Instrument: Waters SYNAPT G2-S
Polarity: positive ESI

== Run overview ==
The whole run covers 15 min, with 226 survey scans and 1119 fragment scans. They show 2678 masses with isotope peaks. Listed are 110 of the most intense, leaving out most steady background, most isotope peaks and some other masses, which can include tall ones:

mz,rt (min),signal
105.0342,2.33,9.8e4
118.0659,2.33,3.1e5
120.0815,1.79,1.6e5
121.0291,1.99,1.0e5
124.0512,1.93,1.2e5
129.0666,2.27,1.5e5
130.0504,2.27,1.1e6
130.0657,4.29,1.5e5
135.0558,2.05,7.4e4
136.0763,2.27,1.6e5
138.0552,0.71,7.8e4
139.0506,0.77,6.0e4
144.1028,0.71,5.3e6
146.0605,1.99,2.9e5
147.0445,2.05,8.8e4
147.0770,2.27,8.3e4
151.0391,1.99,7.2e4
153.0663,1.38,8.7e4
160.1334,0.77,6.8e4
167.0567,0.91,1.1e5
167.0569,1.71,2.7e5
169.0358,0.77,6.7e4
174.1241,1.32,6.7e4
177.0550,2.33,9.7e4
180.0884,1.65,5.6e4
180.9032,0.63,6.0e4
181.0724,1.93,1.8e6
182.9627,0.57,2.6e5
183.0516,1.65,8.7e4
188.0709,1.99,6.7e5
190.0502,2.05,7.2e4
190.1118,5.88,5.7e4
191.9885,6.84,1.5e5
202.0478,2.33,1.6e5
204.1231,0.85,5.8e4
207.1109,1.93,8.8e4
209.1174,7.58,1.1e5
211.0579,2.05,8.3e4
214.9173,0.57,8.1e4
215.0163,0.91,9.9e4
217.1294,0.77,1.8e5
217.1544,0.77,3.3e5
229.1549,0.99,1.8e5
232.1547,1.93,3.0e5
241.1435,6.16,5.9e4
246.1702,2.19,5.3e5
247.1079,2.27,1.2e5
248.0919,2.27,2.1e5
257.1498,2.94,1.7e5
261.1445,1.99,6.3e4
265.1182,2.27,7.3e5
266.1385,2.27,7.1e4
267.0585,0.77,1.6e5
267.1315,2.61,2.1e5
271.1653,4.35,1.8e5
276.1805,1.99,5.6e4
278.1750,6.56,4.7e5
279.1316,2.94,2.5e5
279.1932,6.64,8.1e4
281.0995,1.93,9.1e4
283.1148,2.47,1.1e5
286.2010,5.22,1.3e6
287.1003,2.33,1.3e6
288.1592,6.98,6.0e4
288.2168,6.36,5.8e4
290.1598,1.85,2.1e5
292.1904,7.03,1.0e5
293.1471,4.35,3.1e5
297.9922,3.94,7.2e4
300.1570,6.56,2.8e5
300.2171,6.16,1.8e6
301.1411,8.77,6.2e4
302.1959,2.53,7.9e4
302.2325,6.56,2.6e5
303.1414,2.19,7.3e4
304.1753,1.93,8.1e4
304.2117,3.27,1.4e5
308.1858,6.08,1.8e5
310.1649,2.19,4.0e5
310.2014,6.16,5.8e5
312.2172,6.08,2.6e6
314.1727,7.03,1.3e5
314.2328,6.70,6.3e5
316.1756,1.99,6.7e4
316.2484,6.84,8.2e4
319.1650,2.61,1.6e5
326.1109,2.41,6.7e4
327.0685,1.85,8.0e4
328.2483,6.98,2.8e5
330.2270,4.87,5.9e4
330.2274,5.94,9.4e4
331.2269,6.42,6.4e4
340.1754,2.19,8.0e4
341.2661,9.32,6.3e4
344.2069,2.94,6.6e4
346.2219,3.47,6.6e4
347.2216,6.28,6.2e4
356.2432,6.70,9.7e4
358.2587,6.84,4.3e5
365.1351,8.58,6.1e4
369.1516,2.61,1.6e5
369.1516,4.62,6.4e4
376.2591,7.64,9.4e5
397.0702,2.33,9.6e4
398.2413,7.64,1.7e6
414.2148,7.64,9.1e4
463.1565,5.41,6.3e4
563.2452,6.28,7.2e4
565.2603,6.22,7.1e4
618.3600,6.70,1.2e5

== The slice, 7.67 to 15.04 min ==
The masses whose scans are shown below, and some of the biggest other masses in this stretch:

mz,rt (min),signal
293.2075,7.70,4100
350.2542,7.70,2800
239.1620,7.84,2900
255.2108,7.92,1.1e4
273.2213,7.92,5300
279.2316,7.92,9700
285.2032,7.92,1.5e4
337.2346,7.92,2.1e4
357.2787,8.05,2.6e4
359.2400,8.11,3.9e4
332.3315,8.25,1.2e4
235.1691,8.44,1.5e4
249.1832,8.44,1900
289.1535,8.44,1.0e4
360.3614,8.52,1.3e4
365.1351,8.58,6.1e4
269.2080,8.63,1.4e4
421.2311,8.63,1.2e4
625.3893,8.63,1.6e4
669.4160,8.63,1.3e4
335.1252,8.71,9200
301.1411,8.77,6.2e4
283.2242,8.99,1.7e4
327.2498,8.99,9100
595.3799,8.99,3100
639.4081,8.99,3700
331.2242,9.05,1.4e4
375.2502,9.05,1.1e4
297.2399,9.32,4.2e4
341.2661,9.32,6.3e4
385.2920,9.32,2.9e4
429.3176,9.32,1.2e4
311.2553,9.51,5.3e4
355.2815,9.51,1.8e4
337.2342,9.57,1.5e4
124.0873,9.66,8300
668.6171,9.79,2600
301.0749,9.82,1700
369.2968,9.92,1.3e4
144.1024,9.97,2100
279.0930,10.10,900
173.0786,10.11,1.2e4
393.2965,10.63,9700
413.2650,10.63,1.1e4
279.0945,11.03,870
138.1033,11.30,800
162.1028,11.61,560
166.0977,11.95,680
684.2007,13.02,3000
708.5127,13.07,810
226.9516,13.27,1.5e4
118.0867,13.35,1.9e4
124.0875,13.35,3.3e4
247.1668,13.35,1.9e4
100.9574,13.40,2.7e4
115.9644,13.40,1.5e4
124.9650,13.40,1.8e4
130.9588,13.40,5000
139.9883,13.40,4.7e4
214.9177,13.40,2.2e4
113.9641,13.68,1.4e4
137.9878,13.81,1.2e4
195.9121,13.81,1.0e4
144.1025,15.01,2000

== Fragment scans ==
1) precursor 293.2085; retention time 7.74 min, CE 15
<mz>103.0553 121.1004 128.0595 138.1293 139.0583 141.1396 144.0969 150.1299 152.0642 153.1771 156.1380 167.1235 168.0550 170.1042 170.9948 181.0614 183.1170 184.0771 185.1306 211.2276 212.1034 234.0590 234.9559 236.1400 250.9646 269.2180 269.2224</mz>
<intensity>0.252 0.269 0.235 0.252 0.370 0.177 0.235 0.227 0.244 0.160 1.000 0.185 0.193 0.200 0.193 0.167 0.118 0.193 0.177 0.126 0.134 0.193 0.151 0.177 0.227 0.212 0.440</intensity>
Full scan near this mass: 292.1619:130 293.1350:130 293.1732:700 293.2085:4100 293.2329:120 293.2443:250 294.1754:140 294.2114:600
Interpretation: Small ions: 141.1396 C8H17N2+.

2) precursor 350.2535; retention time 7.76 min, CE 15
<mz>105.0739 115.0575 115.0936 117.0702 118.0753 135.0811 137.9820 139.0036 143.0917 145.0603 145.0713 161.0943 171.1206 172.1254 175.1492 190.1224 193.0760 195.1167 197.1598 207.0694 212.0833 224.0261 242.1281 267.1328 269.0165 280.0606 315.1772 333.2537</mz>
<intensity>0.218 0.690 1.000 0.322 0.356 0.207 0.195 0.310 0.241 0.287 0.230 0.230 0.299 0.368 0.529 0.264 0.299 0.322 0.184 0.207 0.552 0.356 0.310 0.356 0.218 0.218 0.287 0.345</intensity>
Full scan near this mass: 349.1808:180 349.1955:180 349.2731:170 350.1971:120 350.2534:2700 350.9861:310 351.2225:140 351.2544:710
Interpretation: Small ions: 145.0603 C5H9N2O3+, 143.0917 C5H11N4O+, 117.0702 C9H9+.

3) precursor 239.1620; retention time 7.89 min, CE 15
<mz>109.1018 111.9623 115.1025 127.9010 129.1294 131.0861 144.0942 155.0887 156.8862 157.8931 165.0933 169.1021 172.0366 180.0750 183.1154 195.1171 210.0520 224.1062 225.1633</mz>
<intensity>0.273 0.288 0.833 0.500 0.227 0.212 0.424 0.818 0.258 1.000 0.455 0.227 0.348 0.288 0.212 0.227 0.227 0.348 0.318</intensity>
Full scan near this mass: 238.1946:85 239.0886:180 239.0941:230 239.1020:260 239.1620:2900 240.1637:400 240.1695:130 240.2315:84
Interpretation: Unknown.

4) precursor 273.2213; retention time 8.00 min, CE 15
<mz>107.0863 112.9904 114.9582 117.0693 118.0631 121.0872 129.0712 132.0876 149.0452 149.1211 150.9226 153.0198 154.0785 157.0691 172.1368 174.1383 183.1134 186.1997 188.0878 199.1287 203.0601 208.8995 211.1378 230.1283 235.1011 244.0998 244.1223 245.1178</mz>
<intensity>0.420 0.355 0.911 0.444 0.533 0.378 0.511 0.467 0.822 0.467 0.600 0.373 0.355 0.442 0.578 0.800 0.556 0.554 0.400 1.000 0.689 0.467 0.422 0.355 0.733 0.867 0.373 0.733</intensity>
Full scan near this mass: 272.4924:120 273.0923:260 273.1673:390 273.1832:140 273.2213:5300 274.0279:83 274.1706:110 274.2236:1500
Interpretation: Composition C19H29O+; not identified further. A better scan would help confirm this. Some main peaks are unassigned, so the spectrum may be mixed.

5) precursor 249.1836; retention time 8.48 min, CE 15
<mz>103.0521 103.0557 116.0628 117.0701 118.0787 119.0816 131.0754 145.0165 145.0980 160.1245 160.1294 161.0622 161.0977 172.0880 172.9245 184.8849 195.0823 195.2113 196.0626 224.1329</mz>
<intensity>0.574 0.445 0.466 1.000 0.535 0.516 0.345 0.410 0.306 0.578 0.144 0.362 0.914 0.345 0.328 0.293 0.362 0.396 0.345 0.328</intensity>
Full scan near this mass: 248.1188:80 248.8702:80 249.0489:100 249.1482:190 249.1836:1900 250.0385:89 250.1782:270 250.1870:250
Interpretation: Small ions: 117.0701 C9H9+. Candidate ion formulas, none certain: C16H25O2+ 0.30. The spectrum may be mixed.

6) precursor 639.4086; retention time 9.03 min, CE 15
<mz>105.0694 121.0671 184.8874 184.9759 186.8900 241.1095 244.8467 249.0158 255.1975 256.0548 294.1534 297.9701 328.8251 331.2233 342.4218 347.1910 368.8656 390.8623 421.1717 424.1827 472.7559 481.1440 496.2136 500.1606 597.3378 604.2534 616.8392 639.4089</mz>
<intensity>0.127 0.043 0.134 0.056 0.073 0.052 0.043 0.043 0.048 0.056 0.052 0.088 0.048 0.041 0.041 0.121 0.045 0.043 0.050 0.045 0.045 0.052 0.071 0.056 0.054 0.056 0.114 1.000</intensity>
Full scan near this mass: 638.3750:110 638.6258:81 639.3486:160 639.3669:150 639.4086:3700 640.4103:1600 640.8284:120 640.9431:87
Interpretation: Tentative composition C35H59O10+. A better scan would help confirm this.

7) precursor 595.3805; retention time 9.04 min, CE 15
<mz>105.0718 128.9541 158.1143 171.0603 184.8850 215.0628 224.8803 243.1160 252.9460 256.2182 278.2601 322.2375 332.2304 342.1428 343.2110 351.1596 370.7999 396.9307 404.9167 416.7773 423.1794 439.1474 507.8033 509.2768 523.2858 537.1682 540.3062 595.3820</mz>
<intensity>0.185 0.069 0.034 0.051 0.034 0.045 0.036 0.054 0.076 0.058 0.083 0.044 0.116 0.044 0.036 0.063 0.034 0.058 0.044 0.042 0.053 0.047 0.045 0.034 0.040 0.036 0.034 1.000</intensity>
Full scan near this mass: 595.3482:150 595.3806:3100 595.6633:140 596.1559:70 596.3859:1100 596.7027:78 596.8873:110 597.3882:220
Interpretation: Tentative composition C31H56NaO9+. Another ion of the same compound would help confirm this.

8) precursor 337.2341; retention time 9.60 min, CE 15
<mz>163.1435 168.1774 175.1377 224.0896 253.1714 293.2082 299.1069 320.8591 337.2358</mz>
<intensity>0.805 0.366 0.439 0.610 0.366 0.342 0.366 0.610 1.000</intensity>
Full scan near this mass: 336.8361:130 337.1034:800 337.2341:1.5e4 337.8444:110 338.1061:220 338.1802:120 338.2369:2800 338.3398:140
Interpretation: Tentative composition C18H34NaO4+. Another ion of the same compound would help confirm this. Some main peaks are unassigned, so the spectrum may be mixed.

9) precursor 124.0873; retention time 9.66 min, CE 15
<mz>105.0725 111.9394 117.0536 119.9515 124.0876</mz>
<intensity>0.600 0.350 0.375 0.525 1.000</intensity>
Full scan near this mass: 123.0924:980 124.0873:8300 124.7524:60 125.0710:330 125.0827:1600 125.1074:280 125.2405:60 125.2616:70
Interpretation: Tentative composition C6H10N3+. A better scan would help confirm this. Some main peaks are unassigned, so the spectrum may be mixed.

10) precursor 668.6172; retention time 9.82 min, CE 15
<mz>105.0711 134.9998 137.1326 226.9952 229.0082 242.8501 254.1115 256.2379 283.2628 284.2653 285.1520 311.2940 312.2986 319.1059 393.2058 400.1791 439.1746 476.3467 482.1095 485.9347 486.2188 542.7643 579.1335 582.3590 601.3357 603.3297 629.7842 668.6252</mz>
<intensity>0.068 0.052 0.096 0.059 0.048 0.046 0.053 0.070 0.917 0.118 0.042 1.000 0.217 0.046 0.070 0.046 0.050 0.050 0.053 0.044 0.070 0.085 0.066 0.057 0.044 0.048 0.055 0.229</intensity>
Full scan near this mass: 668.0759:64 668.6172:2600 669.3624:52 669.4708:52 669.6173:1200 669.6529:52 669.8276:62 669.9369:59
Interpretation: Tentative composition C41H82NO5+. A better scan would help confirm this. Confidence 0.78.
Fragment ions:
  668.6252 C41H82NO5+ precursor
  311.2940 C20H39O2+
  283.2628 C18H35O2+
  137.1326 C10H17+
  105.0711 C8H9+

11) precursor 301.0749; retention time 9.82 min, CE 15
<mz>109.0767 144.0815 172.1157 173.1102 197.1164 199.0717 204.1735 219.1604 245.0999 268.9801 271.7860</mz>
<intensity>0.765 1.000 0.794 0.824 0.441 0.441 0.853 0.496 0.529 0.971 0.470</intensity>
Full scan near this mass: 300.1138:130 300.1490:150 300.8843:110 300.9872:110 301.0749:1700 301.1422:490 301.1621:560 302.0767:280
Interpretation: Composition C18H15NaOP+; not identified further. Another ion of the same compound would help confirm this. Some main peaks are unassigned, so the spectrum may be mixed. The spectrum may be mixed.

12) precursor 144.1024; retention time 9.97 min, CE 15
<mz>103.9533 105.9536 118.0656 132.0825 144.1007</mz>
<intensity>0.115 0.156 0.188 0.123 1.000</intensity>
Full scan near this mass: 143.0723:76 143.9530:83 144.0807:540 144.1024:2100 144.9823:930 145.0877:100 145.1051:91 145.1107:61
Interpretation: Tentative composition C7H14NO2+. A better scan would help confirm this.

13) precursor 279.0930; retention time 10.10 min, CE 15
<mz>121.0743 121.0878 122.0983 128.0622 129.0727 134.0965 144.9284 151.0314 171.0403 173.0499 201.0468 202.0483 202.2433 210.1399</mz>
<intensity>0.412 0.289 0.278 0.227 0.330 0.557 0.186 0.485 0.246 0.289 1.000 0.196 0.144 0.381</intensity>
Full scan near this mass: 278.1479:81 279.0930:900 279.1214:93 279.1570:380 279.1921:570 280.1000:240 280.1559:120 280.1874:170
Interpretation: Likely Triphenylphosphine oxide, O=P(c1ccccc1)(c1ccccc1)c1ccccc1 (C18H15OP, [M+H]+). Some main peaks are unassigned, so the spectrum may be mixed. The spectrum may be mixed.

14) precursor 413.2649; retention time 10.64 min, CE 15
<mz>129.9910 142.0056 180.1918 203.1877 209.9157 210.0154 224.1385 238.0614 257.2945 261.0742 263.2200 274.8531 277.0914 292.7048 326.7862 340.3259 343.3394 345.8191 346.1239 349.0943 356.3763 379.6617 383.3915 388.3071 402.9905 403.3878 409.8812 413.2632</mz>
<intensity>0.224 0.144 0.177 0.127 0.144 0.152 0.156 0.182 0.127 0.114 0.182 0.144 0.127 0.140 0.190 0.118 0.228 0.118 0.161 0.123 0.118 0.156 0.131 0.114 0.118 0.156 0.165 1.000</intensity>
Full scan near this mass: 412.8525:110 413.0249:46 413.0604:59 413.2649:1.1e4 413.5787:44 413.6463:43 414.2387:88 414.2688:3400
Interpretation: Tentative composition C24H38NaO4+. A better scan would help confirm this. Some main peaks are unassigned, so the spectrum may be mixed.

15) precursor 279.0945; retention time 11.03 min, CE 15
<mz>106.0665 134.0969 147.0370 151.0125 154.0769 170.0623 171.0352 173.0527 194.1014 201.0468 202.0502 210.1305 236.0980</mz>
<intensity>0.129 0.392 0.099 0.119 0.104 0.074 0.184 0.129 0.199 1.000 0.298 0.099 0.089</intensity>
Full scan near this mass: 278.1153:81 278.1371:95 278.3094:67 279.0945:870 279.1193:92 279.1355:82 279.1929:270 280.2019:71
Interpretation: Tentatively Triphenylphosphine oxide, O=P(c1ccccc1)(c1ccccc1)c1ccccc1 (C18H15OP, [M+H]+). Confidence 0.58. Likely class: Benzene and substituted derivatives. A better scan would help confirm this. The spectrum may be mixed.
Structure candidates for C18H15OP [M+H]+, most likely first:
  58% Triphenylphosphine oxide, O=P(c1ccccc1)(c1ccccc1)c1ccccc1
  42% none of these
Fragment ions:
  201.0468 C12H10OP+ (C6H6 lost)

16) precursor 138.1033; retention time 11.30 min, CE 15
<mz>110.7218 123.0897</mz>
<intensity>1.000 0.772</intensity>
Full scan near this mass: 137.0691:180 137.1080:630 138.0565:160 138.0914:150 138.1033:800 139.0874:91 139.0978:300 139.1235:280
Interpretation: Tentative composition C7H12N3+. A better scan would help confirm this. The spectrum may be mixed.

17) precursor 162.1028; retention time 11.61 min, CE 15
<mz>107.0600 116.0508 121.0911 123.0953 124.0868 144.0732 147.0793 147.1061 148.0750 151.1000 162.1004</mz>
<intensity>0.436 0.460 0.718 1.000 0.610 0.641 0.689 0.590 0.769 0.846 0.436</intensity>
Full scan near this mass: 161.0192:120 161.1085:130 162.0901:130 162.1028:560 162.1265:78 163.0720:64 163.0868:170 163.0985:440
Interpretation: Tentative composition C9H12N3+. A better scan would help confirm this. Some main peaks are unassigned, so the spectrum may be mixed. The spectrum may be mixed.

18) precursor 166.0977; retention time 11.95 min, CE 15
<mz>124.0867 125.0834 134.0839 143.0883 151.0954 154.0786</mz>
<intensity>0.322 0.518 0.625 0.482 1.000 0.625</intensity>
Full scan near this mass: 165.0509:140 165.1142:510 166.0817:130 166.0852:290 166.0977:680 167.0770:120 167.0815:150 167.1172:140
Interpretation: Tentative composition C8H12N3O+. Another ion of the same compound would help confirm this. The spectrum may be mixed.

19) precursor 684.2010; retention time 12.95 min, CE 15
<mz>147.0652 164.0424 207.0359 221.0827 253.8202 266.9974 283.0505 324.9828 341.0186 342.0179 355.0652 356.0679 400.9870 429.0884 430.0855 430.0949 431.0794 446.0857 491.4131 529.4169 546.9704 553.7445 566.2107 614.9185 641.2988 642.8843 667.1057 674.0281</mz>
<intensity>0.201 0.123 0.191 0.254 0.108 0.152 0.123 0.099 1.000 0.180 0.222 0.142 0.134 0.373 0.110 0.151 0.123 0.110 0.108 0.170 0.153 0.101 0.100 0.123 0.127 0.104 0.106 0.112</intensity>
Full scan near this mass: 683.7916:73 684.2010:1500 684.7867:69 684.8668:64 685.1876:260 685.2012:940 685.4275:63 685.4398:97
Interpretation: Likely siloxane background ion. A better scan would help confirm this. Confidence 0.93.

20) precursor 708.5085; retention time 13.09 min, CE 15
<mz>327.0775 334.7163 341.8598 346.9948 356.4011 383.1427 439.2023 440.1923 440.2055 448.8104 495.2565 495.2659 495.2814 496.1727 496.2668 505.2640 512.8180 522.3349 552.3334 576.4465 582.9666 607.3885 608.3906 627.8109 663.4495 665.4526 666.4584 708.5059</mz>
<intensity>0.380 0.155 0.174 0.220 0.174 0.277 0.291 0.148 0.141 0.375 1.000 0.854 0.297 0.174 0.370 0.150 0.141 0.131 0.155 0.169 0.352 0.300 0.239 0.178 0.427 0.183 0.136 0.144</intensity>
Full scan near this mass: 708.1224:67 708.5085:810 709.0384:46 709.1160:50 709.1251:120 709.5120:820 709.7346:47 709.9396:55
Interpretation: Precursor loses C3H6 to 666.4584, C2H7N to 663.4495.

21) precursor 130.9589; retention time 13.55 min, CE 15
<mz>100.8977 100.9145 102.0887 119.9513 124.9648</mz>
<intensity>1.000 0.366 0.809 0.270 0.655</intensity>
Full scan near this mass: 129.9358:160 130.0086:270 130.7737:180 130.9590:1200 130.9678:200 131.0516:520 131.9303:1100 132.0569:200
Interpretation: Likely inorganic or metal-containing ion. A better scan would help confirm this. Confidence 0.78. The spectrum may be mixed.

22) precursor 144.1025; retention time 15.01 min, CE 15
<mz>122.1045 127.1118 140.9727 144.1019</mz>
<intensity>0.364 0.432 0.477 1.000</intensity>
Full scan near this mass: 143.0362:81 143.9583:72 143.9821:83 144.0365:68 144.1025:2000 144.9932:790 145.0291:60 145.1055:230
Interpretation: Tentative composition C7H14NO2+. Some main peaks are unassigned, so the spectrum may be mixed.

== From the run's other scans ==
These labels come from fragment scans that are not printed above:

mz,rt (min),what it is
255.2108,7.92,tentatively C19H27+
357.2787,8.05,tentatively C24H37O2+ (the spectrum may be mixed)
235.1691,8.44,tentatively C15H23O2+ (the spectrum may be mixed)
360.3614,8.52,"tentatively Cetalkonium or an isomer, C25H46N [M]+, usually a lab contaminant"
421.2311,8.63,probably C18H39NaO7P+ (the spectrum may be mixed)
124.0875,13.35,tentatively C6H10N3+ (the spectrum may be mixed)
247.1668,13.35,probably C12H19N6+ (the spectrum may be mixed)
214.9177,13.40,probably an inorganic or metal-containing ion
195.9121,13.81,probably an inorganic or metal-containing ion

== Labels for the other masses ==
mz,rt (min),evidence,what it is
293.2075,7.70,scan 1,unassigned
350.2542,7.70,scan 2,unassigned
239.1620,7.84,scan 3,unassigned
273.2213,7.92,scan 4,probably C19H29O+ (the spectrum may be mixed)
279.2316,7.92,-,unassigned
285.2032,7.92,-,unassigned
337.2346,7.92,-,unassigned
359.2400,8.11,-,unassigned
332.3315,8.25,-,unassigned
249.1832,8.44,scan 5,unassigned
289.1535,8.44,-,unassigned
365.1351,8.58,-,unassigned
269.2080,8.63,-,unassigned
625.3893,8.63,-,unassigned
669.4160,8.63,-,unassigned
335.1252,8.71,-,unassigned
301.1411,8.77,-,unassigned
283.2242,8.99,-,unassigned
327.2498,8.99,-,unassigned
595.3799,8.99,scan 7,tentatively C31H56NaO9+
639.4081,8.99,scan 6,tentatively C35H59O10+
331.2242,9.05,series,"likely an ethoxylated polymer, in a series with steps of C2H4O"
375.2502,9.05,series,"likely an ethoxylated polymer, in a series with steps of C2H4O"
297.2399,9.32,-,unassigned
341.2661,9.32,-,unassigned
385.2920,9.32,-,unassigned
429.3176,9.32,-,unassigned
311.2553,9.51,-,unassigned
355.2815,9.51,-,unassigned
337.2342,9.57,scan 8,tentatively C18H34NaO4+ (the spectrum may be mixed)
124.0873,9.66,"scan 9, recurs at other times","tentatively C6H10N3+ (the spectrum may be mixed) (perhaps background, or a peak's tail)"
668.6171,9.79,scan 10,tentatively C41H82NO5+
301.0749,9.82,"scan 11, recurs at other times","probably C18H15NaOP+ (the spectrum may be mixed) (perhaps background, or a peak's tail)"
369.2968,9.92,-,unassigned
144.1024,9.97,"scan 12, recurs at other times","tentatively C7H14NO2+ (perhaps background, or a peak's tail)"
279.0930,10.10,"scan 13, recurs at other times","likely Triphenylphosphine oxide, C18H15OP [M+H]+ (the spectrum may be mixed), usually a lab contaminant (perhaps background, or a peak's tail)"
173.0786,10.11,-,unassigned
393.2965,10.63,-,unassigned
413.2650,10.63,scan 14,tentatively C24H38NaO4+ (the spectrum may be mixed)
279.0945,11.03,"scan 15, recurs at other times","tentatively Triphenylphosphine oxide, C18H15OP [M+H]+ (the spectrum may be mixed), usually a lab contaminant (perhaps background, or a peak's tail)"
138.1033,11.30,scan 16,tentatively C7H12N3+ (the spectrum may be mixed)
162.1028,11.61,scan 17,tentatively C9H12N3+ (the spectrum may be mixed)
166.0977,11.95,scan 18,tentatively C8H12N3O+ (the spectrum may be mixed)
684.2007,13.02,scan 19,probably a siloxane background ion
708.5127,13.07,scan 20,unassigned
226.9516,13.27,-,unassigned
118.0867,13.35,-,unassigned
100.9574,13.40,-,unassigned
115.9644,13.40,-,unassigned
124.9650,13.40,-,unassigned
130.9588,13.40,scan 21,probably an inorganic or metal-containing ion
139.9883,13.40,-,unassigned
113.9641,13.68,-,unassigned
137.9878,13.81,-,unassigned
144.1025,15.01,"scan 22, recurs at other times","tentatively C7H14NO2+ (the spectrum may be mixed) (perhaps background, or a peak's tail)"